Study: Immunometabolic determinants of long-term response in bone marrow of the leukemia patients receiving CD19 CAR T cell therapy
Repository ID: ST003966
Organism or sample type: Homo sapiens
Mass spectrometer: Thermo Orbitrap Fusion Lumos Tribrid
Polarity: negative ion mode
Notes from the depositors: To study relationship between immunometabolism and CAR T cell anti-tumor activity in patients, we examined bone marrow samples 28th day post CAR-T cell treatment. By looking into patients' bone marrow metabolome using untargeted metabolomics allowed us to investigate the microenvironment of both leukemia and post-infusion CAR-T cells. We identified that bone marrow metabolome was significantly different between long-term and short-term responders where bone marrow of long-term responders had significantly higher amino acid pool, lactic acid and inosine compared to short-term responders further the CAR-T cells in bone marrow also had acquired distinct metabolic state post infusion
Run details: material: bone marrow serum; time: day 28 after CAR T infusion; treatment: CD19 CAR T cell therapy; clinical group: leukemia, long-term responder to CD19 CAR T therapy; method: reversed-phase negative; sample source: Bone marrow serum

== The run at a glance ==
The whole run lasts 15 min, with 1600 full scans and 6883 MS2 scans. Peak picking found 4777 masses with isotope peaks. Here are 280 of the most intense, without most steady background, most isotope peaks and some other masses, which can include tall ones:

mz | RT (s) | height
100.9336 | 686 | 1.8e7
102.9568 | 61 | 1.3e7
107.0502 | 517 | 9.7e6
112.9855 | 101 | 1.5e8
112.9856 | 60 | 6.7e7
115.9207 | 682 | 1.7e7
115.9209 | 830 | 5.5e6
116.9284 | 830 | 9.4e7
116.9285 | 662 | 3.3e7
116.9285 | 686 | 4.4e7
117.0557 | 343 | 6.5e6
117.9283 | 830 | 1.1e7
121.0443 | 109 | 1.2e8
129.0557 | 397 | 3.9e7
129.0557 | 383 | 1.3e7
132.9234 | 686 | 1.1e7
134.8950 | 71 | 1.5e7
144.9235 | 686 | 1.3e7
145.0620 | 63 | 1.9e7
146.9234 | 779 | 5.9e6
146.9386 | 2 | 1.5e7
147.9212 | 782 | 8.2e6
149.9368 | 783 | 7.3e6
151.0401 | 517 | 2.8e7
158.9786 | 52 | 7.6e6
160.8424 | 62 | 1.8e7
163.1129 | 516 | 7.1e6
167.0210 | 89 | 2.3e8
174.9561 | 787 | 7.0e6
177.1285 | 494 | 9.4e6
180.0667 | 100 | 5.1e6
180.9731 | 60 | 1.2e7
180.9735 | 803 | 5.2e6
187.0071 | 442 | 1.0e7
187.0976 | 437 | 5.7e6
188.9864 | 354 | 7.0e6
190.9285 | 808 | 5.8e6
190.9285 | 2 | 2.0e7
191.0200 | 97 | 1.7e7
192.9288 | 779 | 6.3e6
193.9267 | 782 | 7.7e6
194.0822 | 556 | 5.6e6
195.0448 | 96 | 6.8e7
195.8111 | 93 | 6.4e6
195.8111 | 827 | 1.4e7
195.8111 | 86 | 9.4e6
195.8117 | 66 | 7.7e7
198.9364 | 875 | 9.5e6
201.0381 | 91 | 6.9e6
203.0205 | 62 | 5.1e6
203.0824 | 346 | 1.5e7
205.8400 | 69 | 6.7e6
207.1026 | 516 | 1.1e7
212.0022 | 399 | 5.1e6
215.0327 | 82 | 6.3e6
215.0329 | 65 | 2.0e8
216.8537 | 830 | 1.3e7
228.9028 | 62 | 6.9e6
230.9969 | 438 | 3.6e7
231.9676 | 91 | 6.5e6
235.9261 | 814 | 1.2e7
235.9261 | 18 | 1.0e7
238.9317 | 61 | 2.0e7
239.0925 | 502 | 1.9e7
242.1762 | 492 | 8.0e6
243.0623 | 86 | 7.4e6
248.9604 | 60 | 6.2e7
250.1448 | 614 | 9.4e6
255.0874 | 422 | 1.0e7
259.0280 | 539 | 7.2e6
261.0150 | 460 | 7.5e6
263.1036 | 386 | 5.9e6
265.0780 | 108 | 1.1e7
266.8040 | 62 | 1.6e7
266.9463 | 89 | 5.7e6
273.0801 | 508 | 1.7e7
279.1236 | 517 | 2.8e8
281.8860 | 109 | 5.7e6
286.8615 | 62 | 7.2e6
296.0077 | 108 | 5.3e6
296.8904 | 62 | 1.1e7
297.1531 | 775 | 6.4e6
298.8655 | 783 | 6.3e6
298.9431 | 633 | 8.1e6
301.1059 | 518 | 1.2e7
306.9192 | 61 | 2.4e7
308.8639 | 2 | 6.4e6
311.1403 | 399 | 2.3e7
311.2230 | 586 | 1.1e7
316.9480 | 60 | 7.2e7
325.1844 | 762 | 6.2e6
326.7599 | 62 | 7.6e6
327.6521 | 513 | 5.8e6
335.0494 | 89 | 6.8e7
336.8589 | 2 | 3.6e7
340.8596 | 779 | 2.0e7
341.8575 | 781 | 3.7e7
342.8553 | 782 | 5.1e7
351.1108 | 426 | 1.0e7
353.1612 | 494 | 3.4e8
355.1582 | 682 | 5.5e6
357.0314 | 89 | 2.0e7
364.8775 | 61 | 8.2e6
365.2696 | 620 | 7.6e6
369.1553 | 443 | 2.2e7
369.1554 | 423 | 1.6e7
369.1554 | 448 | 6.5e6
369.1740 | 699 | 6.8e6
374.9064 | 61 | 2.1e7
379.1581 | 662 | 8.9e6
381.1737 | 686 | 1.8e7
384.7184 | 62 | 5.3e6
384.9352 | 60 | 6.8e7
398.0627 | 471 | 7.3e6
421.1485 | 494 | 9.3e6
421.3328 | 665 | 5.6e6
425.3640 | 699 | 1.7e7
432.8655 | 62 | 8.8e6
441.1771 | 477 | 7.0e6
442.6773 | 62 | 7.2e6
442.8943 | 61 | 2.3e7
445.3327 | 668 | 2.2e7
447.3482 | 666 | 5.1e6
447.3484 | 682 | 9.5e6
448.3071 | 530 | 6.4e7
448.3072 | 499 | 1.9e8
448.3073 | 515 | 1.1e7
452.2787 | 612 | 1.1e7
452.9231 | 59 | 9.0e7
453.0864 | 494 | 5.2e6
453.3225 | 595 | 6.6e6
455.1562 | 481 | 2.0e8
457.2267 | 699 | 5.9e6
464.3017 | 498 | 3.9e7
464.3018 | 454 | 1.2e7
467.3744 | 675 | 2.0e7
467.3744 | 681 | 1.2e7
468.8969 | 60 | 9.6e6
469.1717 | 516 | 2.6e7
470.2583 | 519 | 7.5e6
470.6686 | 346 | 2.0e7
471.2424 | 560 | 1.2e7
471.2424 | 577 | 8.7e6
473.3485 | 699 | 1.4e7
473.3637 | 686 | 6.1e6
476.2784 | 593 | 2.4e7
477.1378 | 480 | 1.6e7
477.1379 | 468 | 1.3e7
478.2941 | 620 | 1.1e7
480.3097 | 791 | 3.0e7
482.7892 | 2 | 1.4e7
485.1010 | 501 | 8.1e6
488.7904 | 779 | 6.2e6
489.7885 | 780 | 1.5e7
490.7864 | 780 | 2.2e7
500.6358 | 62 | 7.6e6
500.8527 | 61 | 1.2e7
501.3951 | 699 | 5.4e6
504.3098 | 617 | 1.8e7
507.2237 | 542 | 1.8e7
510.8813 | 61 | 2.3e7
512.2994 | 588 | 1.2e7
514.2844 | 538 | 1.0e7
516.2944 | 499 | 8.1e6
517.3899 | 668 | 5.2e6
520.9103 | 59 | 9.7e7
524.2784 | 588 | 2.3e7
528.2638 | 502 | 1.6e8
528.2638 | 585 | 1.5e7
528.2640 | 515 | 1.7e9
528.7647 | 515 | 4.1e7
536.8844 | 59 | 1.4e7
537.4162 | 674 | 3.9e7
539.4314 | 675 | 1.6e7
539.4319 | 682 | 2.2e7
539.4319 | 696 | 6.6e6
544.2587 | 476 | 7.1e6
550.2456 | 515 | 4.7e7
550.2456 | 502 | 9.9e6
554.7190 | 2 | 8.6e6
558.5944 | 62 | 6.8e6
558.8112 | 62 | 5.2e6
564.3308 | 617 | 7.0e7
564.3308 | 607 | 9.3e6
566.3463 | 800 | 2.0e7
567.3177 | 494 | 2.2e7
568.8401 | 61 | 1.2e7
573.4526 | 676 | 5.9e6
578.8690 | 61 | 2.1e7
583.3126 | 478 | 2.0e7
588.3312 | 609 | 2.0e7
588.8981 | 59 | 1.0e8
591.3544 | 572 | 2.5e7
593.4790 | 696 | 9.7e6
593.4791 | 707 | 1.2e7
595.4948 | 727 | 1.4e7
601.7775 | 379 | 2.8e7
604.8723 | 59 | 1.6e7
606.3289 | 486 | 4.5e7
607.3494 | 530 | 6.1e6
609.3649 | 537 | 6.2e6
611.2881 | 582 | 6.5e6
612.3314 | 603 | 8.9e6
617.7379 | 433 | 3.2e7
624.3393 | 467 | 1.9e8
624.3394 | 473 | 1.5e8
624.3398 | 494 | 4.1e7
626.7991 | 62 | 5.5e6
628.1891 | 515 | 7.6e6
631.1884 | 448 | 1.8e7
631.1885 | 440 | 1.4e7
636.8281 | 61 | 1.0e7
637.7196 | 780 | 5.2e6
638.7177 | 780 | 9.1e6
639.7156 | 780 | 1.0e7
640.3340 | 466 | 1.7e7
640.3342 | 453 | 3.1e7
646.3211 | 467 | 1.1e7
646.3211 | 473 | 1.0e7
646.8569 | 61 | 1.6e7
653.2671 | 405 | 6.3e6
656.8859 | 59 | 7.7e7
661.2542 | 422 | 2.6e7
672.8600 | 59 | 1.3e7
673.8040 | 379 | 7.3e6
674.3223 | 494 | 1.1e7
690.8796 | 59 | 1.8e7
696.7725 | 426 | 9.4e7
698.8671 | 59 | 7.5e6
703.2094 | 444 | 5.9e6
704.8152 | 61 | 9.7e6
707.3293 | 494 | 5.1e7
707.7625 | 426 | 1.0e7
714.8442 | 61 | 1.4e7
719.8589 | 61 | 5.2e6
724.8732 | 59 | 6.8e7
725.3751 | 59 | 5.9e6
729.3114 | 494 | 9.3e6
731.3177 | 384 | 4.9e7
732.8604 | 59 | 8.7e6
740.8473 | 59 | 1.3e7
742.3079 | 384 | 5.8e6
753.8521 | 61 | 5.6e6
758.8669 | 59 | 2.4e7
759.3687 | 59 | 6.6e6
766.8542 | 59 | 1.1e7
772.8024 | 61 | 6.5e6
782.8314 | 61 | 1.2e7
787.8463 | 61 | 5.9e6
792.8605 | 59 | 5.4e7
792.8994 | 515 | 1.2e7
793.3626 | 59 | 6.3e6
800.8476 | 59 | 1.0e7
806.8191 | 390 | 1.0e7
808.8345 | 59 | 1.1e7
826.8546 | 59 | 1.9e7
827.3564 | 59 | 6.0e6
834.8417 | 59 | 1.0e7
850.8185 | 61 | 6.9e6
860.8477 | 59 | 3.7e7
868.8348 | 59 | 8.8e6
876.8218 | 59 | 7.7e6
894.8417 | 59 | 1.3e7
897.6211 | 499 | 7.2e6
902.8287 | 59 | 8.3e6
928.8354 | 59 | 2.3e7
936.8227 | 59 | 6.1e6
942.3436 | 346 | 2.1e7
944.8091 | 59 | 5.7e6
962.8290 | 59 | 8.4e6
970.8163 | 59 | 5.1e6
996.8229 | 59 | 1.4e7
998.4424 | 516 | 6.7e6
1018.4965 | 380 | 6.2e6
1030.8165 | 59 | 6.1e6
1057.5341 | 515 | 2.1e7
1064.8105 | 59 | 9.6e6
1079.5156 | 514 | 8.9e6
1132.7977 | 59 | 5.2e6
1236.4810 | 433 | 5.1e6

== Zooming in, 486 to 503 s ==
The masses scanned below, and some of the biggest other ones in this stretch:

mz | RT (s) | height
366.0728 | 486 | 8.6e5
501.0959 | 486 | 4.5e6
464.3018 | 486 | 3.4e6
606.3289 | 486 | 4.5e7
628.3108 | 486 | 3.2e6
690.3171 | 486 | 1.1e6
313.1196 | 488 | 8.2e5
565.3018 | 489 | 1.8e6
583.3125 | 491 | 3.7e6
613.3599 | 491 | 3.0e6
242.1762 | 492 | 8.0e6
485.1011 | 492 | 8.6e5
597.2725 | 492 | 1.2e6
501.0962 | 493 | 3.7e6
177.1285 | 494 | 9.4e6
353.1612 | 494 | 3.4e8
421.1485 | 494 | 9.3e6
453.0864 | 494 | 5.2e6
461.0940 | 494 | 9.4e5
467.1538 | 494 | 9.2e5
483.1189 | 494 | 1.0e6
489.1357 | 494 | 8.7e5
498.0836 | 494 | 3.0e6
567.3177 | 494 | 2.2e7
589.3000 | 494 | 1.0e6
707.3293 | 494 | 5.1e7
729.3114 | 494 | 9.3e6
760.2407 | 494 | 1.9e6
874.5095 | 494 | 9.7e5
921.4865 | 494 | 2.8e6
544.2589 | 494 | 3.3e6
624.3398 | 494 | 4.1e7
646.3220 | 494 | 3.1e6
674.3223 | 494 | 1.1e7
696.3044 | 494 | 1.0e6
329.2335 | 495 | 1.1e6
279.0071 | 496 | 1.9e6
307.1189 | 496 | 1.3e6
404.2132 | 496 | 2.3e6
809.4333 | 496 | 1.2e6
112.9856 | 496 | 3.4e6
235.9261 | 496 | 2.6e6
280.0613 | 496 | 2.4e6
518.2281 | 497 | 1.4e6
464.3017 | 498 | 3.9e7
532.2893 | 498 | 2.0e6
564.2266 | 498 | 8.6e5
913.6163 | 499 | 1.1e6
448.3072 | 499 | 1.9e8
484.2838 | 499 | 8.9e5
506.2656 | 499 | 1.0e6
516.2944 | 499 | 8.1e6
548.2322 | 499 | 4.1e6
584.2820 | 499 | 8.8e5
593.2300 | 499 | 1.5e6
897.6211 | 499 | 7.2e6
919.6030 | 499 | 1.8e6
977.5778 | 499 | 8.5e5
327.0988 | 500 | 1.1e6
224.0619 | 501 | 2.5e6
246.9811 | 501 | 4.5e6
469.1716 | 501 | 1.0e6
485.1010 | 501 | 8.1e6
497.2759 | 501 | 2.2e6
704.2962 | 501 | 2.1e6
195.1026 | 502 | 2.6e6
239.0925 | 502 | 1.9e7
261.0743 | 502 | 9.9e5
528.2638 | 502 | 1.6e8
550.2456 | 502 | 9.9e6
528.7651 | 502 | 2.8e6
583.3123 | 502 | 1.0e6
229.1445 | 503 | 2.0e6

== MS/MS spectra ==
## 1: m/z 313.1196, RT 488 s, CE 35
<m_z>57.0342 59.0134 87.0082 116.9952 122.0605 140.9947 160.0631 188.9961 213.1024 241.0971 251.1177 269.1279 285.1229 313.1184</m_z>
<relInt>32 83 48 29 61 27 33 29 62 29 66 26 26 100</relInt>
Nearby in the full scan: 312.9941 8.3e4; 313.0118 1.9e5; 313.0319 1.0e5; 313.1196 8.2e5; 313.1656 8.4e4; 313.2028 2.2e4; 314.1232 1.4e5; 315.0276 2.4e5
C17H17N2O4-; most likely C17H18N2O4 as [M-H]-. No structure assigned.
Peak formulas, by exact mass: 313.1184: precursor | 285.1229: C16H17N2O3- | 269.1279: C16H17N2O2- | 251.1177: C16H15N2O- | 241.0971: C14H13N2O2- | 213.1024: C13H13N2O- | 160.0631: C9H8N2O-• | 122.0605: C7H8NO- | 87.0082: C3H3O3- | 59.0134: C2H3O2- | 57.0342: C3H5O-
Chance of each structure for C17H18N2O4 [M-H]-: 0.27 C=CC1=C(C)C(=O)NC1=Cc1[nH]c(C=O)c(CCC(=O)O)c1C | 0.18 C=CC1=C(C)C(=Cc2[nH]c(C=O)c(CCC(=O)O)c2C)NC1=O | 0.55 not listed

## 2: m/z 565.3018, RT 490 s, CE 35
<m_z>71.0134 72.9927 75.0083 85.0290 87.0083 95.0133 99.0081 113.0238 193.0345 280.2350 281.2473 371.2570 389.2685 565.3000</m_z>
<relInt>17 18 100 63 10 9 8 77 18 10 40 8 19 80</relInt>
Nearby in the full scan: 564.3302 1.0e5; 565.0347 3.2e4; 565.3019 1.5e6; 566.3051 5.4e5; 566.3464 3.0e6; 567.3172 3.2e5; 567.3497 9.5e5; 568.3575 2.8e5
C30H45O10-; most likely C30H46O10 as [M-H]-. No structure assigned. Likely class: Steroids and steroid derivatives.
Peak formulas, by exact mass: 565.3000: precursor | 389.2685: C24H37O4- | 371.2570: C24H35O3- | 281.2473: C18H33O2- | 193.0345: C6H9O7- | 113.0238: C5H5O3- | 99.0081: C4H3O3- | 95.0133: C5H3O2- | 87.0083: C3H3O3- | 85.0290: C4H5O2- | 75.0083: C2H3O3- | 72.9927: C2HO3- | 71.0134: C3H3O2-

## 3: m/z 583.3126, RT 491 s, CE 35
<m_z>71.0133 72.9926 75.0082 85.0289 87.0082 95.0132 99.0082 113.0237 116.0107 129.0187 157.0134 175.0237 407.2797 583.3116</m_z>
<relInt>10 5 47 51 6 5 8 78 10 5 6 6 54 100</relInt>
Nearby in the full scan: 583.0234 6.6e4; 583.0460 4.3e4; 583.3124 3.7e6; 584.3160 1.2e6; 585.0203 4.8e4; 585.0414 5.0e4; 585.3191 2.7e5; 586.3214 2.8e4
[M-H]- of C30H48O11; a weak lead is CC(CCC(=O)O)C1CCC2C3C(OC4OC(C(=O)O)C(O)C(O)C4O)C(O)C4CC(O)CCC4(C)C3CCC12C or something close to it. Likely class: Steroids and steroid derivatives.
Peak formulas, by exact mass: 583.3116: precursor | 175.0237: C6H7O6- | 157.0134: C6H5O5- | 129.0187: C5H5O4- | 113.0237: C5H5O3- | 99.0082: C4H3O3- | 95.0132: C5H3O2- | 87.0082: C3H3O3- | 85.0289: C4H5O2- | 75.0082: C2H3O3- | 72.9926: C2HO3- | 71.0133: C3H3O2-
Chance of each structure for C30H48O11 [M-H]-: 0.14 CC(CCC(=O)O)C1CCC2C3C(OC4OC(C(=O)O)C(O)C(O)C4O)C(O)C4CC(O)CCC4(C)C3CCC12C | 0.05 Cholic acid glucuronide, CC(CCC(=O)O)C1CCC2C3C(O)CC4CC(OC5OC(C(=O)O)C(O)C(O)C5O)CCC4(C)C3CC(O)C12C | 0.04 hyocholate 6-O-(beta-glucuronate), CC(CCC(=O)O)C1CCC2C3C(O)C(OC4OC(C(=O)O)C(O)C(O)C4O)C4CC(O)CCC4(C)C3CCC12C | 0.04 hyocholoyl-24-O-(beta-glucuronate), CC(CCC(=O)OC1OC(C(=O)O)C(O)C(O)C1O)C1CCC2C3C(O)C(O)C4CC(O)CCC4(C)C3CCC12C | 0.73 not listed

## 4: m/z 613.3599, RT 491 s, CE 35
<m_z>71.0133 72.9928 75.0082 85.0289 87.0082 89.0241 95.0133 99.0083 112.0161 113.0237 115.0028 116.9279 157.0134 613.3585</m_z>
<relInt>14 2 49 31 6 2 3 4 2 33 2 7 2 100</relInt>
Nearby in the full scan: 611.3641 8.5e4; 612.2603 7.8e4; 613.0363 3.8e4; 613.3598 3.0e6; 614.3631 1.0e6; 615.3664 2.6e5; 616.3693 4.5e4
Ion formula probably C32H53O11-.
Peak formulas, by exact mass: 613.3585: precursor | 157.0134: C6H5O5- | 115.0028: C4H3O4- | 113.0237: C5H5O3- | 99.0083: C4H3O3- | 95.0133: C5H3O2- | 89.0241: C3H5O3- | 87.0082: C3H3O3- | 85.0289: C4H5O2- | 75.0082: C2H3O3- | 72.9928: C2HO3- | 71.0133: C3H3O2-

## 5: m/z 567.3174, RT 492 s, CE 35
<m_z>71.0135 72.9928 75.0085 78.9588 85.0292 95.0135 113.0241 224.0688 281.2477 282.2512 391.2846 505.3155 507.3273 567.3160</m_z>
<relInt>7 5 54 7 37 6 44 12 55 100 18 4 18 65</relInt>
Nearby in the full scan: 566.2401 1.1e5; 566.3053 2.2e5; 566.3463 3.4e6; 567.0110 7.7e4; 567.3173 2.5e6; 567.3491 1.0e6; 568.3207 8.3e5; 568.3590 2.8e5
C30H47O10-; most likely C30H48O10 as [M-H]-. No structure assigned. Likely class: Steroids and steroid derivatives.
Peak formulas, by exact mass: 567.3160: precursor | 505.3155: C29H45O7- | 281.2477: C18H33O2- | 224.0688: C11H12O5-• | 113.0241: C5H5O3- | 95.0135: C5H3O2- | 85.0292: C4H5O2- | 75.0085: C2H3O3- | 72.9928: C2HO3- | 71.0135: C3H3O2-
Chance of each structure for C30H48O10 [M-H]-: 0.10 CC(CCC(=O)O)C1CCC2C3C(O)CC4CC(OC5OC(C(=O)O)C(O)C(O)C5O)CCC4(C)C3CCC12C | 0.07 hyodeoxycholate 6-O-(beta-glucuronate), CC(CCC(=O)O)C1CCC2C3CC(OC4OC(C(=O)O)C(O)C(O)C4O)C4CC(O)CCC4(C)C3CCC12C | 0.03 deoxycholic acid 3-glucuronide, CC(CCC(=O)O)C1CCC2C3CCC4CC(OC5OC(C(=O)O)C(O)C(O)C5O)CCC4(C)C3CC(O)C12C | 0.80 not listed

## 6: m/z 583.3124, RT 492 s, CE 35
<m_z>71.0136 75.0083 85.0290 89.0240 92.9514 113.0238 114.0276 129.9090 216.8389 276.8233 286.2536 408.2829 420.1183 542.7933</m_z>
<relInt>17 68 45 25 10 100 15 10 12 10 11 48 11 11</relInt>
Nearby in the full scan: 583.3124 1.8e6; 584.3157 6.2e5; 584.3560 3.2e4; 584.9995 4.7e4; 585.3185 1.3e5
Ion formula probably C30H47O11-. This ion alone may not settle the call.
Peak formulas, by exact mass: 113.0238: C5H5O3- | 89.0240: C3H5O3- | 85.0290: C4H5O2- | 75.0083: C2H3O3- | 71.0136: C3H3O2-

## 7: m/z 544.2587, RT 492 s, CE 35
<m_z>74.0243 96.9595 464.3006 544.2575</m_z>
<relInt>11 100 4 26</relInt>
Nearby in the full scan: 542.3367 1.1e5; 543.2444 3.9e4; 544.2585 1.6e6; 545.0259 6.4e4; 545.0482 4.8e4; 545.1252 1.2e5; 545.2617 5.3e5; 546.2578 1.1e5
Ion formula probably C26H42NO9S-. Likely class: Steroids and steroid derivatives.
Peak formulas, by exact mass: 544.2575: precursor | 96.9595: HO4S- | 74.0243: C2H4NO2-
Chance of each structure for C26H43NO9S [M-H]-: 0.08 CC(CCC(=O)NCC(=O)O)C1CCC2C3C(OS(=O)(=O)O)CC4CC(O)CCC4(C)C3CC(O)C12C | 0.05 Cholane glycine derivative, CC(CCC(=O)NCC(=O)O)C1CCC2C3C(O)CC4CC(O)CCC4(C)C3CC(OS(=O)(=O)O)C12C | 0.04 CC(CCC(=O)ONCC(=O)O)C1CCC2C3C(OS(=O)(=O)O)CC4CCCCC4(C)C3CC(O)C12C | 0.83 not listed

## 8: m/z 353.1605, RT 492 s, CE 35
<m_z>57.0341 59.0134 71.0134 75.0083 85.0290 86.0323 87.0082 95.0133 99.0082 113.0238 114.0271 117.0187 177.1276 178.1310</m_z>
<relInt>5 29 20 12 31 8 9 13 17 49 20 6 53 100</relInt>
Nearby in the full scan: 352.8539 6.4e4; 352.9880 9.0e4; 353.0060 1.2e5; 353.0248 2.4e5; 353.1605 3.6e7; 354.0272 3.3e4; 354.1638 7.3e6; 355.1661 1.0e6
C18H25O7-; most likely C18H26O7 as [M-H]-. No structure assigned. Likely class: Organooxygen compounds.
Peak formulas, by exact mass: 177.1276: C12H17O- | 117.0187: C4H5O4- | 113.0238: C5H5O3- | 99.0082: C4H3O3- | 95.0133: C5H3O2- | 87.0082: C3H3O3- | 85.0290: C4H5O2- | 75.0083: C2H3O3- | 71.0134: C3H3O2- | 59.0134: C2H3O2- | 57.0341: C3H5O-
Chance of each structure for C18H26O7 [M-H]-: 0.50 Propofol .beta.-Glucuronide, CC(C)c1cccc(C(C)C)c1OC1OC(C(=O)O)C(O)C(O)C1O | 0.03 CCCCCCc1ccc(OC2OC(C(=O)O)C(O)C(O)C2O)cc1 (in silico) | 0.47 not listed

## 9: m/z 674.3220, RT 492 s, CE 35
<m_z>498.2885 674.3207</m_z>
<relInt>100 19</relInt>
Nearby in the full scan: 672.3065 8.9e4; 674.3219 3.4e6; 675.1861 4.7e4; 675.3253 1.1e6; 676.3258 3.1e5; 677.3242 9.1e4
C32H52NO12S-; most likely C32H53NO12S as [M-H]-. No structure assigned. Likely class: Steroids and steroid derivatives.
Peak formulas, by exact mass: 674.3207: precursor | 498.2885: C22H44NO11-
Chance of each structure for C32H53NO12S [M-H]-: 0.13 CC(CCC(=O)NCCS(=O)(=O)O)C1CCC2C3CCC4CC(OC5OC(C(=O)O)C(O)C(O)C5O)CCC4(C)C3CC(O)C12C | 0.06 CC(CCC(=O)NCCS(=O)(=O)O)C1CCC2C3CC(O)C4CC(OC5OC(C(=O)O)C(O)C(O)C5O)CCC4(C)C3CCC12C | 0.81 not listed

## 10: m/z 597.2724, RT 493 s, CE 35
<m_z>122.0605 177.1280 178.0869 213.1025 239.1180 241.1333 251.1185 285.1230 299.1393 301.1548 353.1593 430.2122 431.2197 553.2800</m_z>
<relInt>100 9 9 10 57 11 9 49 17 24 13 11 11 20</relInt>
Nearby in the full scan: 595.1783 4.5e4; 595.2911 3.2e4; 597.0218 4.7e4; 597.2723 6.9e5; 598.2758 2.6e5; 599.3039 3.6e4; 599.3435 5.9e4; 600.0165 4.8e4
Ion formula probably C34H37N4O6-. Likely class: Tetrapyrroles and derivatives.
Peak formulas, by exact mass: 553.2800: C33H37N4O4- | 431.2197: C28H31O4- | 430.2122: C26H28N3O3- | 353.1593: C19H21N4O3- | 301.1548: C17H21N2O3- | 299.1393: C17H19N2O3- | 285.1230: C16H17N2O3- | 251.1185: C16H15N2O- | 241.1333: C15H17N2O- | 239.1180: C15H15N2O- | 213.1025: C13H13N2O- | 178.0869: C10H12NO2- | 177.1280: C12H17O- | 122.0605: C7H8NO-

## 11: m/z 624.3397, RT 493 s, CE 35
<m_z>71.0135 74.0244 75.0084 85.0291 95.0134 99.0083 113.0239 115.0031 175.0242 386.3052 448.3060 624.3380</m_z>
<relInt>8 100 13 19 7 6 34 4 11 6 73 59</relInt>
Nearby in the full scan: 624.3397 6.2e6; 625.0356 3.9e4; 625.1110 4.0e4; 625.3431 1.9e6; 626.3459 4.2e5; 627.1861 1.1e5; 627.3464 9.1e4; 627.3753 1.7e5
C32H50NO11-; most likely C32H51NO11 as [M-H]-. No structure assigned. Likely class: Steroids and steroid derivatives.
Peak formulas, by exact mass: 624.3380: precursor | 386.3052: C25H40NO2- | 175.0242: C6H7O6- | 115.0031: C4H3O4- | 113.0239: C5H5O3- | 99.0083: C4H3O3- | 95.0134: C5H3O2- | 85.0291: C4H5O2- | 75.0084: C2H3O3- | 74.0244: C2H4NO2- | 71.0135: C3H3O2-
Chance of each structure for C32H51NO11 [M-H]-: 0.18 Glycochenodeoxycholic acid 3-glucuronide, CC(CCC(=O)NCC(=O)O)C1CCC2C3C(O)CC4CC(OC5OC(C(=O)O)C(O)C(O)C5O)CCC4(C)C3CCC12C | 0.04 CC(CCC(=O)NCC(=O)O)C1CCC2C3CCC4CC(OC5OC(C(=O)O)C(O)C(O)C5O)CCC4(C)C3CC(O)C12C (in silico) | 0.78 not listed

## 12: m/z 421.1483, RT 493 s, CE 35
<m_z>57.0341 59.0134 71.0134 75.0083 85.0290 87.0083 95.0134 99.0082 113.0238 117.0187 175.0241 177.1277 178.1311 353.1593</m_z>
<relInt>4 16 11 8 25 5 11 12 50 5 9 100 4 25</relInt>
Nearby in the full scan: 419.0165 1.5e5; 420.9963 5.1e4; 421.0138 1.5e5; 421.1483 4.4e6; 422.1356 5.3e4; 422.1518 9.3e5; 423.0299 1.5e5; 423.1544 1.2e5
Elutes with scan 8, and together they fit one molecule, C18H26O7, as [M-H]- there and [M-H+HCOONa]- here. So this ion is probably C19H26NaO9-.
Peak formulas, by exact mass: 353.1593: C18H25O7- | 177.1277: C12H17O- | 175.0241: C6H7O6- | 117.0187: C4H5O4- | 113.0238: C5H5O3- | 99.0082: C4H3O3- | 95.0134: C5H3O2- | 87.0083: C3H3O3- | 85.0290: C4H5O2- | 75.0083: C2H3O3- | 71.0134: C3H3O2- | 59.0134: C2H3O2-

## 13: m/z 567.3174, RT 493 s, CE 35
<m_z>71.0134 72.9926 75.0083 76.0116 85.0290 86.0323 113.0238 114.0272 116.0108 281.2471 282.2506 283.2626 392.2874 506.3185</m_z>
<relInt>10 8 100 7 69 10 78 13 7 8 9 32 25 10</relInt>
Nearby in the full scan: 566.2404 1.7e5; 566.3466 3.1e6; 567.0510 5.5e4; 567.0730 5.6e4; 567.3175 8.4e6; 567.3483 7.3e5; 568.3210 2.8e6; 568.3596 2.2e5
Ion formula C30H47O10-; adduct and structure open.
Peak formulas, by exact mass: 283.2626: C18H35O2- | 281.2471: C18H33O2- | 113.0238: C5H5O3- | 85.0290: C4H5O2- | 75.0083: C2H3O3- | 72.9926: C2HO3- | 71.0134: C3H3O2-

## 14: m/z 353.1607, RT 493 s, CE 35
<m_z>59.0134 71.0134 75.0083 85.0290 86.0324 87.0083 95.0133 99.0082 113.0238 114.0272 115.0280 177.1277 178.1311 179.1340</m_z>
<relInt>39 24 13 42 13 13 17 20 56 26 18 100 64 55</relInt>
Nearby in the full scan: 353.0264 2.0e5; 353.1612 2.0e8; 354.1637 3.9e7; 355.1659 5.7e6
[M-H]- of C18H26O7; a weak lead is Propofol .beta.-Glucuronide, CC(C)c1cccc(C(C)C)c1OC1OC(C(=O)O)C(O)C(O)C1O or something close to it.
Peak formulas, by exact mass: 177.1277: C12H17O- | 113.0238: C5H5O3- | 99.0082: C4H3O3- | 95.0133: C5H3O2- | 87.0083: C3H3O3- | 85.0290: C4H5O2- | 75.0083: C2H3O3- | 71.0134: C3H3O2- | 59.0134: C2H3O2-
Chance of each structure for C18H26O7 [M-H]-: 0.31 Propofol .beta.-Glucuronide, CC(C)c1cccc(C(C)C)c1OC1OC(C(=O)O)C(O)C(O)C1O | 0.69 not listed

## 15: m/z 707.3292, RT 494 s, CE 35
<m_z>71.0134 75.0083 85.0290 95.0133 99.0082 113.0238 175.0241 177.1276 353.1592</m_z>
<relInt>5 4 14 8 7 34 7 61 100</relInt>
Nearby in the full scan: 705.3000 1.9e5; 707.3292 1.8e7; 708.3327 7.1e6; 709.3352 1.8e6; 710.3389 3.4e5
Appears at about the same time as scan 14, and together they fit one molecule, C18H26O7, as [M-H]- there and [2M-H]- here. The ion is then C36H51O14-.
Peak formulas, by exact mass: 353.1592: C18H25O7- | 177.1276: C12H17O- | 175.0241: C6H7O6- | 113.0238: C5H5O3- | 99.0082: C4H3O3- | 95.0133: C5H3O2- | 85.0290: C4H5O2- | 75.0083: C2H3O3- | 71.0134: C3H3O2-

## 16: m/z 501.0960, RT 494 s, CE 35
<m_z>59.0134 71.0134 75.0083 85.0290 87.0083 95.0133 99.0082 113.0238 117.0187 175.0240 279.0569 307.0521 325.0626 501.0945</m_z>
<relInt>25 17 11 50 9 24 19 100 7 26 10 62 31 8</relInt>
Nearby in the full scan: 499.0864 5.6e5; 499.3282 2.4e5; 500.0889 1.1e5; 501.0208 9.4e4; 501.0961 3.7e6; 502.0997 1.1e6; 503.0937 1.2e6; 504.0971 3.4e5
Tentative formulas, best first: C14H21N4O16-, score 0.46; C24H22O10P-, score 0.28; C25H22ClO9-, score 0.22. Neutral losses: C6H8O6 to 325.0626.

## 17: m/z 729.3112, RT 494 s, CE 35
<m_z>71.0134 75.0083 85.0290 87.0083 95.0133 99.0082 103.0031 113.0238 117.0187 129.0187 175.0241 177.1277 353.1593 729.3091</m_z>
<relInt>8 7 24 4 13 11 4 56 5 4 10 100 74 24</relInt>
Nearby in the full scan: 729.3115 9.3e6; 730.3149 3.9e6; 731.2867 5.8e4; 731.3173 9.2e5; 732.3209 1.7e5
Comes out with scan 14, and together they fit one molecule, C18H26O7, as [M-H]- there and [2M+Na-2H]- here. So this ion is probably C36H50NaO14-.
Peak formulas, by exact mass: 729.3091: precursor | 353.1593: C18H25O7- | 177.1277: C12H17O- | 175.0241: C6H7O6- | 129.0187: C5H5O4- | 117.0187: C4H5O4- | 113.0238: C5H5O3- | 99.0082: C4H3O3- | 95.0133: C5H3O2- | 87.0083: C3H3O3- | 85.0290: C4H5O2- | 75.0083: C2H3O3- | 71.0134: C3H3O2-

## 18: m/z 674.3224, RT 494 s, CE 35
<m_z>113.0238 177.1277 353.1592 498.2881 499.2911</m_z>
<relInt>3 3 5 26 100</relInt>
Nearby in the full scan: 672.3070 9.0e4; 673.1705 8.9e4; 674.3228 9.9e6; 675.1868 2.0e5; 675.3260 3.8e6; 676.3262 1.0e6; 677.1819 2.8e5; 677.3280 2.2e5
C32H52NO12S-; most likely C32H53NO12S as [M-H]-. No structure assigned. Likely class: Steroids and steroid derivatives. A better scan would help confirm this.
Peak formulas, by exact mass: 499.2911: C23H47O9S- | 498.2881: C26H44NO6S- | 353.1592: C18H25O7-
Chance of each structure for C32H53NO12S [M-H]-: 0.29 CC(CCC(=O)NCCS(=O)(=O)O)C1CCC2C3CCC4CC(OC5OC(C(=O)O)C(O)C(O)C5O)CCC4(C)C3CC(O)C12C | 0.03 CC(CCC(=O)NCCS(=O)(=O)O)C1CCC2C3C(O)CC4CC(OC5OC(C(=O)O)C(O)C(O)C5O)CCC4(C)C3CCC12C (in silico) | 0.68 not listed

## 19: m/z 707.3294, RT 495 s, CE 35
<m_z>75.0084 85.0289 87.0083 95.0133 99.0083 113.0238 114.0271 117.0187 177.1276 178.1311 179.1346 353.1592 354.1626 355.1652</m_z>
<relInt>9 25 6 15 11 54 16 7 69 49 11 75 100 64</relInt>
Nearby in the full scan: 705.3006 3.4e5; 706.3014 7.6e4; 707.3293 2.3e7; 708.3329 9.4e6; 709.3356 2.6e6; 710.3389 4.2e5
Elutes with scan 14, and together they fit one molecule, C18H26O7, as [M-H]- there and [2M-H]- here. So this ion is probably C36H51O14-.
Peak formulas, by exact mass: 353.1592: C18H25O7- | 177.1276: C12H17O- | 117.0187: C4H5O4- | 113.0238: C5H5O3- | 99.0083: C4H3O3- | 95.0133: C5H3O2- | 87.0083: C3H3O3- | 85.0289: C4H5O2- | 75.0084: C2H3O3-

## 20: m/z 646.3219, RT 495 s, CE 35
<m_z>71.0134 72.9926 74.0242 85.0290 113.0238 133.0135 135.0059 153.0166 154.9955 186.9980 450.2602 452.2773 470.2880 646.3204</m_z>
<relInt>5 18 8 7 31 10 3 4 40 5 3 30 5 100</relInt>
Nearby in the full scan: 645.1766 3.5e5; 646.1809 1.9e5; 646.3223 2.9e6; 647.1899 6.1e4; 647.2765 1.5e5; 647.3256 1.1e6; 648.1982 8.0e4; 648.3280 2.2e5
Appears at about the same time as scan 11, and the two masses fit one molecule, C32H51NO11, as [M-H]- there and [M+Na-2H]- here. That would make the ion C32H49NNaO11-.
Peak formulas, by exact mass: 646.3204: precursor | 470.2880: C28H40NO5- | 452.2773: C28H38NO4- | 450.2602: C26H37NNaO4- | 154.9955: C4H4NaO5- | 153.0166: C5H6NaO4- | 135.0059: C5H4NaO3- | 133.0135: C4H5O5- | 113.0238: C5H5O3- | 85.0290: C4H5O2- | 74.0242: C2H4NO2- | 72.9926: C2HO3- | 71.0134: C3H3O2-

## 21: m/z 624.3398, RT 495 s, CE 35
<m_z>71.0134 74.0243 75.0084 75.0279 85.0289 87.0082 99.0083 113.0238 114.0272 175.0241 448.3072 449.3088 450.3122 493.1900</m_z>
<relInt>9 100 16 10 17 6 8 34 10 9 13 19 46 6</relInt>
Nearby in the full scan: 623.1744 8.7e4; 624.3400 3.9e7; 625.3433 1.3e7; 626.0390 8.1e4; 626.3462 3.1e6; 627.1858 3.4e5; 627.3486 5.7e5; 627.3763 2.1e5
C32H50NO11-; most likely C32H51NO11 as [M-H]-. No structure assigned. Likely class: Steroids and steroid derivatives.
Peak formulas, by exact mass: 450.3122: C30H42O3-• | 449.3088: C23H45O8- | 175.0241: C6H7O6- | 113.0238: C5H5O3- | 99.0083: C4H3O3- | 87.0082: C3H3O3- | 85.0289: C4H5O2- | 75.0084: C2H3O3- | 74.0243: C2H4NO2- | 71.0134: C3H3O2-
Chance of each structure for C32H51NO11 [M-H]-: 0.18 Glycochenodeoxycholic acid 3-glucuronide, CC(CCC(=O)NCC(=O)O)C1CCC2C3C(O)CC4CC(OC5OC(C(=O)O)C(O)C(O)C5O)CCC4(C)C3CCC12C | 0.03 CC(CCC(=O)NCC(=O)O)C1CCC2C3CCC4CC(OC5OC(C(=O)O)C(O)C(O)C5O)CCC4(C)C3CC(O)C12C (in silico) | 0.79 not listed

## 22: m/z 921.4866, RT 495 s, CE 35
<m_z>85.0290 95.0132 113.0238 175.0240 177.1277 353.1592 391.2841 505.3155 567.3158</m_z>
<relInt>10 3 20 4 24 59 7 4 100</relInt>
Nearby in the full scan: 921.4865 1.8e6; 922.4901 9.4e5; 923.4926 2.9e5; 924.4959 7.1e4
Not annotated.

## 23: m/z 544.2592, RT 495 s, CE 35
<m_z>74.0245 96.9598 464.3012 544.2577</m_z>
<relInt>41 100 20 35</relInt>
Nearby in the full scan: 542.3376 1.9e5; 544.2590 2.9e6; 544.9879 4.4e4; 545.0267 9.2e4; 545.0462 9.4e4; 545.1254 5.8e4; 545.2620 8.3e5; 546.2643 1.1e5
[M-H]- of C26H43NO9S; a weak lead is CC(CCC(=O)NCC(=O)O)C1CCC2C3C(O)CC4CC(OS(=O)(=O)O)CCC4(C)C3CC(O)C12C or something close to it. Likely class: Steroids and steroid derivatives.
Peak formulas, by exact mass: 544.2577: precursor | 96.9598: HO4S- | 74.0245: C2H4NO2-
Chance of each structure for C26H43NO9S [M-H]-: 0.05 CC(CCC(=O)NCC(=O)O)C1CCC2C3C(O)CC4CC(OS(=O)(=O)O)CCC4(C)C3CC(O)C12C | 0.04 CC(CCC(=O)NCC(=O)O)C1CCC2C3C(OS(=O)(=O)O)CC4CC(O)CCC4(C)C3CC(O)C12C | 0.03 Cholane glycine derivative, CC(CCC(=O)NCC(=O)O)C1CCC2C3C(O)CC4CC(O)CCC4(C)C3CC(OS(=O)(=O)O)C12C | 0.88 not listed

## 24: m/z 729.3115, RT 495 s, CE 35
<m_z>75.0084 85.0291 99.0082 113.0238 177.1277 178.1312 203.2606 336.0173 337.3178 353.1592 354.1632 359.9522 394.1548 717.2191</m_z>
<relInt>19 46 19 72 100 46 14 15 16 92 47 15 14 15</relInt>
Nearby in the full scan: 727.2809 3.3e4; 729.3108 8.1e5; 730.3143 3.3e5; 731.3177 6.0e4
Comes out with scan 14, and together they fit one molecule, C18H26O7, as [M-H]- there and [2M+Na-2H]- here. The ion is then C36H50NaO14-.
Peak formulas, by exact mass: 394.1548: C27H22O3-• | 353.1592: C18H25O7- | 177.1277: C12H17O- | 113.0238: C5H5O3- | 99.0082: C4H3O3- | 85.0291: C4H5O2- | 75.0084: C2H3O3-

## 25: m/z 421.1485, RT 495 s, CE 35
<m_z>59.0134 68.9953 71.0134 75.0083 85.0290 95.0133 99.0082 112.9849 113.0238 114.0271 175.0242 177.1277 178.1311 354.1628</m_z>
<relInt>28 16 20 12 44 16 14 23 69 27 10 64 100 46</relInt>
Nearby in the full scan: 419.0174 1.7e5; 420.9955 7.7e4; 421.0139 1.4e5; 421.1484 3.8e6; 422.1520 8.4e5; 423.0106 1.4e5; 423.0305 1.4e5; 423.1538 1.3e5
Elutes with scan 14, and the two masses fit one molecule, C18H26O7, as [M-H]- there and [M-H+HCOONa]- here. That would make the ion C19H26NaO9-.
Peak formulas, by exact mass: 177.1277: C12H17O- | 175.0242: C6H7O6- | 113.0238: C5H5O3- | 112.9849: C2H2NaO4- | 99.0082: C4H3O3- | 95.0133: C5H3O2- | 85.0290: C4H5O2- | 75.0083: C2H3O3- | 71.0134: C3H3O2- | 68.9953: CH2NaO2- | 59.0134: C2H3O2-

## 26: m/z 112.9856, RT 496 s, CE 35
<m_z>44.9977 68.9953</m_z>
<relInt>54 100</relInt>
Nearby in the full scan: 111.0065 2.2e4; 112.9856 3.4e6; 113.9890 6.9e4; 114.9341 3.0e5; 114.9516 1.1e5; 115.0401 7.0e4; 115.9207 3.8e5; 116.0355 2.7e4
[M-H]- of C2HF3O2, probably Trifluoroacetic acid, O=C(O)C(F)(F)F. Likely class: Carboxylic acids and derivatives.
Peak formulas, by exact mass: 68.9953: CF3-
Chance of each structure for C2HF3O2 [M-H]-: 0.81 Trifluoroacetic acid, O=C(O)C(F)(F)F | 0.19 not listed

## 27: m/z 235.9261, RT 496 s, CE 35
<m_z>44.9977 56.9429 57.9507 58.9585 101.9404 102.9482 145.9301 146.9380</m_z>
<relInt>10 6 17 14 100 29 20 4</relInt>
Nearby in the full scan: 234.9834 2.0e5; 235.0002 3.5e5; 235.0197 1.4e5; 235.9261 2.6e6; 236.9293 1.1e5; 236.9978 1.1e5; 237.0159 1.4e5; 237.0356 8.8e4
Likely inorganic or metal-containing ion.

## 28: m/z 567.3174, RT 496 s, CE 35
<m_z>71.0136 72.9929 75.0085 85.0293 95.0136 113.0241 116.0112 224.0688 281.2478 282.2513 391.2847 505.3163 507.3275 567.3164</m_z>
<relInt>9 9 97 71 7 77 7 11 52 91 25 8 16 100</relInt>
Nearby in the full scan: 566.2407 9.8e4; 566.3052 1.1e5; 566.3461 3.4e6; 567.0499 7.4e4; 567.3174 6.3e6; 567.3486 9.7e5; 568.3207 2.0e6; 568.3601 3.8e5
C30H47O10-; most likely C30H48O10 as [M-H]-. No structure assigned. Likely class: Steroids and steroid derivatives.
Peak formulas, by exact mass: 567.3164: precursor | 281.2478: C18H33O2- | 224.0688: C11H12O5-• | 113.0241: C5H5O3- | 95.0136: C5H3O2- | 85.0293: C4H5O2- | 75.0085: C2H3O3- | 72.9929: C2HO3- | 71.0136: C3H3O2-
Chance of each structure for C30H48O10 [M-H]-: 0.10 CC(CCC(=O)O)C1CCC2C3C(O)CC4CC(OC5OC(C(=O)O)C(O)C(O)C5O)CCC4(C)C3CCC12C | 0.07 hyodeoxycholate 6-O-(beta-glucuronate), CC(CCC(=O)O)C1CCC2C3CC(OC4OC(C(=O)O)C(O)C(O)C4O)C4CC(O)CCC4(C)C3CCC12C | 0.03 deoxycholic acid 3-glucuronide, CC(CCC(=O)O)C1CCC2C3CCC4CC(OC5OC(C(=O)O)C(O)C(O)C5O)CCC4(C)C3CC(O)C12C | 0.80 not listed

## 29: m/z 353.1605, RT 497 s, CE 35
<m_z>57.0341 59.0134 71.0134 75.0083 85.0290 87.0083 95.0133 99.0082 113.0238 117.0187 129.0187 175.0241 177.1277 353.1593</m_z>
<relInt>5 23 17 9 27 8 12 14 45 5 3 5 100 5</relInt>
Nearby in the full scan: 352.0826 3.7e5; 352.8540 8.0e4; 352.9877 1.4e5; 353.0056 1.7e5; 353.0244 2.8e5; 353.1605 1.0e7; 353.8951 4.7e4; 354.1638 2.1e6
Ion formula C18H25O7-; adduct and structure open. Likely class: Organooxygen compounds.
Peak formulas, by exact mass: 353.1593: precursor | 177.1277: C12H17O- | 175.0241: C6H7O6- | 117.0187: C4H5O4- | 113.0238: C5H5O3- | 99.0082: C4H3O3- | 95.0133: C5H3O2- | 87.0083: C3H3O3- | 85.0290: C4H5O2- | 75.0083: C2H3O3- | 71.0134: C3H3O2- | 59.0134: C2H3O2- | 57.0341: C3H5O-

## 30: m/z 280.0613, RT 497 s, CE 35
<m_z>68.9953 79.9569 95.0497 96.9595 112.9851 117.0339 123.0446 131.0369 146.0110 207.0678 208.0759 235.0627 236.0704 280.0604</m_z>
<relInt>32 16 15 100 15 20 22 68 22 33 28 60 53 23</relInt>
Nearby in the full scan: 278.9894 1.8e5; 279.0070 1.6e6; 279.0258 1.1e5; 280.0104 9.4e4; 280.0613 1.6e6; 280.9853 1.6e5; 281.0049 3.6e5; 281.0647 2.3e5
Ion formula probably C16H10NO4-.
Peak formulas, by exact mass: 280.0604: precursor | 236.0704: C15H10NO2- | 235.0627: C15H9NO2-• | 208.0759: C14H10NO- | 207.0678: C14H9NO-• | 131.0369: C8H5NO-• | 117.0339: C8H5O-
Chance of each structure for C16H11NO4 [M-H]-: 0.11 4-oxo-6-phenoxy-1H-quinoline-3-carboxylic acid, O=C(O)c1c[nH]c2ccc(Oc3ccccc3)cc2c1=O | 0.89 not listed

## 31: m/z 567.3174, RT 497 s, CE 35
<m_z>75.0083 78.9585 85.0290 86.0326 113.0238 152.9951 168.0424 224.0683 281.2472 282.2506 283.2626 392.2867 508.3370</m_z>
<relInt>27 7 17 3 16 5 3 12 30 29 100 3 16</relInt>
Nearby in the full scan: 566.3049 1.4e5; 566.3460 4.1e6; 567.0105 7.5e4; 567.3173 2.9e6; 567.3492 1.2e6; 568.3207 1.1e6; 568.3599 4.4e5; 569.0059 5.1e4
C30H47O10-; most likely C30H48O10 as [M-H]-. No structure assigned.
Peak formulas, by exact mass: 283.2626: C18H35O2- | 281.2472: C18H33O2- | 224.0683: C11H12O5-• | 113.0238: C5H5O3- | 85.0290: C4H5O2- | 75.0083: C2H3O3-
Chance of each structure for C30H48O10 [M-H]-: 0.05 chenodeoxycholoyl-24-O-(beta-glucuronate), CC(CCC(=O)OC1OC(C(=O)O)C(O)C(O)C1O)C1CCC2C3C(O)CC4CC(O)CCC4(C)C3CCC12C | 0.03 CC(CCC(=O)O)C1CCC2C3C(O)CC4CC(OC5OC(C(=O)O)C(O)C(O)C5O)CCC4(C)C3CCC12C | 0.03 hyodeoxycholate 6-O-(beta-glucuronate), CC(CCC(=O)O)C1CCC2C3CC(OC4OC(C(=O)O)C(O)C(O)C4O)C4CC(O)CCC4(C)C3CCC12C | 0.89 not listed

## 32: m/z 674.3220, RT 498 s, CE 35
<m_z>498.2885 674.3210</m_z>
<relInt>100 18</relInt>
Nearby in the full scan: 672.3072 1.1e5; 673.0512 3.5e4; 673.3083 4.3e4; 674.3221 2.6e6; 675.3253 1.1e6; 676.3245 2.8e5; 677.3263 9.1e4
[M-H]- of C32H53NO12S; a weak lead is CC(CCC(=O)NCCS(=O)(=O)O)C1CCC2C3CCC4CC(OC5OC(C(=O)O)C(O)C(O)C5O)CCC4(C)C3CC(O)C12C or something close to it. Likely class: Steroids and steroid derivatives.
Peak formulas, by exact mass: 674.3210: precursor | 498.2885: C22H44NO11-
Chance of each structure for C32H53NO12S [M-H]-: 0.40 CC(CCC(=O)NCCS(=O)(=O)O)C1CCC2C3CCC4CC(OC5OC(C(=O)O)C(O)C(O)C5O)CCC4(C)C3CC(O)C12C | 0.04 CC(CCC(=O)NCCS(=O)(=O)O)C1CCC2C3C(O)CC4CC(OC5OC(C(=O)O)C(O)C(O)C5O)CCC4(C)C3CCC12C (in silico) | 0.56 not listed

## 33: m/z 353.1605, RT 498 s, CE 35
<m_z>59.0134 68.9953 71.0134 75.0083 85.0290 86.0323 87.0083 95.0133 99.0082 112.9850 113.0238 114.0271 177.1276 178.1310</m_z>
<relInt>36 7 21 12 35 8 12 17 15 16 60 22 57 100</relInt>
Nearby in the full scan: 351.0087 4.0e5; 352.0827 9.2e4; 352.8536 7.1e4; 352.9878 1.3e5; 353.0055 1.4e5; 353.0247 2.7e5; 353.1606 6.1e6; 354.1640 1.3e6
Ion formula C18H25O7-; adduct and structure open.
Peak formulas, by exact mass: 177.1276: C12H17O- | 113.0238: C5H5O3- | 99.0082: C4H3O3- | 95.0133: C5H3O2- | 87.0083: C3H3O3- | 85.0290: C4H5O2- | 75.0083: C2H3O3- | 71.0134: C3H3O2- | 59.0134: C2H3O2-

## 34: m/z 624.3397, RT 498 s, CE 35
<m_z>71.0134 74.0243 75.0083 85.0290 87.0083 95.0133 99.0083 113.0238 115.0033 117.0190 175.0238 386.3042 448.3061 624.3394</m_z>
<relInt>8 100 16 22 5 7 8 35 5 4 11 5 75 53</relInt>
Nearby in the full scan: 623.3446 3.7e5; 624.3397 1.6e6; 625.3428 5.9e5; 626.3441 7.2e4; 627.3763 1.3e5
C32H50NO11-; most likely C32H51NO11 as [M-H]-. No structure assigned. Likely class: Steroids and steroid derivatives.
Peak formulas, by exact mass: 624.3394: precursor | 386.3042: C25H40NO2- | 175.0238: C6H7O6- | 115.0033: C4H3O4- | 113.0238: C5H5O3- | 99.0083: C4H3O3- | 95.0133: C5H3O2- | 87.0083: C3H3O3- | 85.0290: C4H5O2- | 75.0083: C2H3O3- | 74.0243: C2H4NO2- | 71.0134: C3H3O2-
Chance of each structure for C32H51NO11 [M-H]-: 0.18 Glycochenodeoxycholic acid 3-glucuronide, CC(CCC(=O)NCC(=O)O)C1CCC2C3C(O)CC4CC(OC5OC(C(=O)O)C(O)C(O)C5O)CCC4(C)C3CCC12C | 0.04 CC(CCC(=O)NCC(=O)O)C1CCC2C3CCC4CC(OC5OC(C(=O)O)C(O)C(O)C5O)CCC4(C)C3CC(O)C12C (in silico) | 0.78 not listed

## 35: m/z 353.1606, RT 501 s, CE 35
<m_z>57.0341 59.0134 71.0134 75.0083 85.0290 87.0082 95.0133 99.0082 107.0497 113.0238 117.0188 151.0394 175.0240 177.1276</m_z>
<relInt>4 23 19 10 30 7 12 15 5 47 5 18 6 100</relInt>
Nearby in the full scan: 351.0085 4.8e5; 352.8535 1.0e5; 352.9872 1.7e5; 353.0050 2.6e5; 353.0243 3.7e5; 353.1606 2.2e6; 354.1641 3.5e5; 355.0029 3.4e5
C18H25O7-; most likely C18H26O7 as [M-H]-. No structure assigned. Likely class: Organooxygen compounds.
Peak formulas, by exact mass: 177.1276: C12H17O- | 175.0240: C6H7O6- | 151.0394: C8H7O3- | 117.0188: C4H5O4- | 113.0238: C5H5O3- | 107.0497: C7H7O- | 99.0082: C4H3O3- | 95.0133: C5H3O2- | 87.0082: C3H3O3- | 85.0290: C4H5O2- | 75.0083: C2H3O3- | 71.0134: C3H3O2- | 59.0134: C2H3O2- | 57.0341: C3H5O-
Chance of each structure for C18H26O7 [M-H]-: 0.50 Propofol .beta.-Glucuronide, CC(C)c1cccc(C(C)C)c1OC1OC(C(=O)O)C(O)C(O)C1O | 0.03 CCCCCCc1ccc(OC2OC(C(=O)O)C(O)C(O)C2O)cc1 (in silico) | 0.47 not listed

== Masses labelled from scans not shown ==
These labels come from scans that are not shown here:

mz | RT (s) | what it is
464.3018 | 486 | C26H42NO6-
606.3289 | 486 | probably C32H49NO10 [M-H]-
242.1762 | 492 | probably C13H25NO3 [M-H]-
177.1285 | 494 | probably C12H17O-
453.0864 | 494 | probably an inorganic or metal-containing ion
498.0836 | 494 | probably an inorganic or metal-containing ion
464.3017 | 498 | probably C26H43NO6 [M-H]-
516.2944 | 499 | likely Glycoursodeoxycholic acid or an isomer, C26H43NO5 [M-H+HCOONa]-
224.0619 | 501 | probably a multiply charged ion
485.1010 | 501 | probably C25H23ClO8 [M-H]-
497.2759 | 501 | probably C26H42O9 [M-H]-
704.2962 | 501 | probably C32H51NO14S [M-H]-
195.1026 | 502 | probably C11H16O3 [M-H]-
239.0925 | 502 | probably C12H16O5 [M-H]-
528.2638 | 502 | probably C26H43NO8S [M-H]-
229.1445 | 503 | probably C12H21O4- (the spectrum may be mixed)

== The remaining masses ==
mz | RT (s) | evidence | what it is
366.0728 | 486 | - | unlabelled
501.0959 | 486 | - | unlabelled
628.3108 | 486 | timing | probably [M+Na-2H]- of the molecule that gives 606.3289 (C32H49NO10)
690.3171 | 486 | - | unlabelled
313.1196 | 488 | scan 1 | probably C17H18N2O4 [M-H]-
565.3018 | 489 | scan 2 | probably C30H46O10 [M-H]-
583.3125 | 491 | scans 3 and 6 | tentatively CC(CCC(=O)O)C1CCC2C3C(OC4OC(C(=O)O)C(O)C(O)C4O)C(O)C4CC(O)CCC4(C)C3CCC12C or an isomer, C30H48O11 [M-H]-
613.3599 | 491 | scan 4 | tentatively C32H53O11-
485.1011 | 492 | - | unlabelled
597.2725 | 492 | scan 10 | tentatively C34H37N4O6-
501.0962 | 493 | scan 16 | unlabelled
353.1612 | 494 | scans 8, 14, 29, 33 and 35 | tentatively Propofol .beta.-Glucuronide or an isomer, C18H26O7 [M-H]-
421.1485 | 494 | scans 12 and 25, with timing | probably [M-H+HCOONa]- of the molecule that gives 353.1612 (tentatively Propofol .beta.-Glucuronide or an isomer)
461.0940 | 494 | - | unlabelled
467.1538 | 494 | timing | probably [M+CF3COO]- of the molecule that gives 353.1612 (tentatively Propofol .beta.-Glucuronide or an isomer)
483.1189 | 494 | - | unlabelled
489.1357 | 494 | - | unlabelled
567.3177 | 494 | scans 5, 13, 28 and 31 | probably C30H48O10 [M-H]-
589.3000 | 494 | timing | probably [M+Na-2H]- of the molecule that gives 567.3177 (C30H48O10)
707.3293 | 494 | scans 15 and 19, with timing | probably [2M-H]- of the molecule that gives 353.1612 (tentatively Propofol .beta.-Glucuronide or an isomer)
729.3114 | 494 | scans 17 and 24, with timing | probably [2M+Na-2H]- of the molecule that gives 353.1612 (tentatively Propofol .beta.-Glucuronide or an isomer)
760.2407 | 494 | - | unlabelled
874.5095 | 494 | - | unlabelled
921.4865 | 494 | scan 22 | unlabelled
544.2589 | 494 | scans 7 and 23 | tentatively CC(CCC(=O)NCC(=O)O)C1CCC2C3C(O)CC4CC(OS(=O)(=O)O)CCC4(C)C3CC(O)C12C or an isomer, C26H43NO9S [M-H]-
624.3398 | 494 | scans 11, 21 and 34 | probably C32H51NO11 [M-H]-
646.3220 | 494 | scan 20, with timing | probably [M+Na-2H]- of the molecule that gives 624.3398 (C32H51NO11)
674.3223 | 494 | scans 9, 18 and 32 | tentatively CC(CCC(=O)NCCS(=O)(=O)O)C1CCC2C3CCC4CC(OC5OC(C(=O)O)C(O)C(O)C5O)CCC4(C)C3CC(O)C12C or an isomer, C32H53NO12S [M-H]-
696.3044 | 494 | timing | probably [M+Na-2H]- of the molecule that gives 674.3223 (C32H53NO12S)
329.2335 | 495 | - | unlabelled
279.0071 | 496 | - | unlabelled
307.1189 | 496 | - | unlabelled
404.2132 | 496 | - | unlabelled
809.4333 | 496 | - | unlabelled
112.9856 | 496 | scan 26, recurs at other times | likely Trifluoroacetic acid, C2HF3O2 [M-H]-, usually a lab contaminant (perhaps background, or a peak's tail)
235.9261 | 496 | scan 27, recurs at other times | probably an inorganic or metal-containing ion (perhaps background, or a peak's tail)
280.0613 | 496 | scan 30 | tentatively C16H10NO4-
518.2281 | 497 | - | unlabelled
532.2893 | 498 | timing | probably [M-H+HCOONa]- of the molecule that gives 464.3017 (C26H43NO6)
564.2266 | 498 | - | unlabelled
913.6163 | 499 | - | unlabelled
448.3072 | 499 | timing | probably [M-H]- of the molecule that gives 516.2944 (likely Glycoursodeoxycholic acid or an isomer)
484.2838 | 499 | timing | probably [M+Cl]- of the molecule that gives 516.2944 (likely Glycoursodeoxycholic acid or an isomer)
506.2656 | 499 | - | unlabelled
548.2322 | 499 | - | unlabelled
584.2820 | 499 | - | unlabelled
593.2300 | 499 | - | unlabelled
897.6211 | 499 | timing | probably [2M-H]- of the molecule that gives 516.2944 (likely Glycoursodeoxycholic acid or an isomer)
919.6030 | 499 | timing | probably [2M+Na-2H]- of the molecule that gives 516.2944 (likely Glycoursodeoxycholic acid or an isomer)
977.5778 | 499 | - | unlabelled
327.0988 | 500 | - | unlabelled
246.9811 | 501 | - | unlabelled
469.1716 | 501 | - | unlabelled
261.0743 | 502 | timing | probably [M+Na-2H]- of the molecule that gives 239.0925 (C12H16O5)
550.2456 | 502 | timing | probably [M+Na-2H]- of the molecule that gives 528.2638 (C26H43NO8S)
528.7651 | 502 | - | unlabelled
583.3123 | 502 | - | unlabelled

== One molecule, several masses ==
- At 486 s, 2 masses probably come from one molecule, C32H49NO10: 606.3289 [M-H]- and 628.3108 [M+Na-2H]-.
- At 494 s, 5 masses probably come from one molecule, tentatively Propofol .beta.-Glucuronide or an isomer (C18H26O7): 353.1612 [M-H]-, 421.1485 [M-H+HCOONa]-, 467.1538 [M+CF3COO]-, 707.3293 [2M-H]- and 729.3114 [2M+Na-2H]-.
- At 494 s, 2 masses probably come from one molecule, C30H48O10: 567.3177 [M-H]- and 589.3000 [M+Na-2H]-.
- At 494 s, 2 masses probably come from one molecule, tentatively CC(CCC(=O)NCCS(=O)(=O)O)C1CCC2C3CCC4CC(OC5OC(C(=O)O)C(O)C(O)C5O)CCC4(C)C3CC(O)C12C or an isomer (C32H53NO12S): 674.3223 [M-H]- and 696.3044 [M+Na-2H]-.
- At 494 s, 2 masses probably come from one molecule, C32H51NO11: 624.3398 [M-H]- and 646.3220 [M+Na-2H]-.
- At 498 s, 2 masses probably come from one molecule, C26H43NO6: 464.3017 [M-H]- and 532.2893 [M-H+HCOONa]-.
- At 499 s, 5 masses probably come from one molecule, likely Glycoursodeoxycholic acid or an isomer (C26H43NO5): 516.2944 [M-H+HCOONa]-, 448.3072 [M-H]-, 484.2838 [M+Cl]-, 897.6211 [2M-H]- and 919.6030 [2M+Na-2H]-.
- At 502 s, 2 masses probably come from one molecule, C26H43NO8S: 528.2638 [M-H]- and 550.2456 [M+Na-2H]-.
- At 502 s, 2 masses probably come from one molecule, C12H16O5: 239.0925 [M-H]- and 261.0743 [M+Na-2H]-.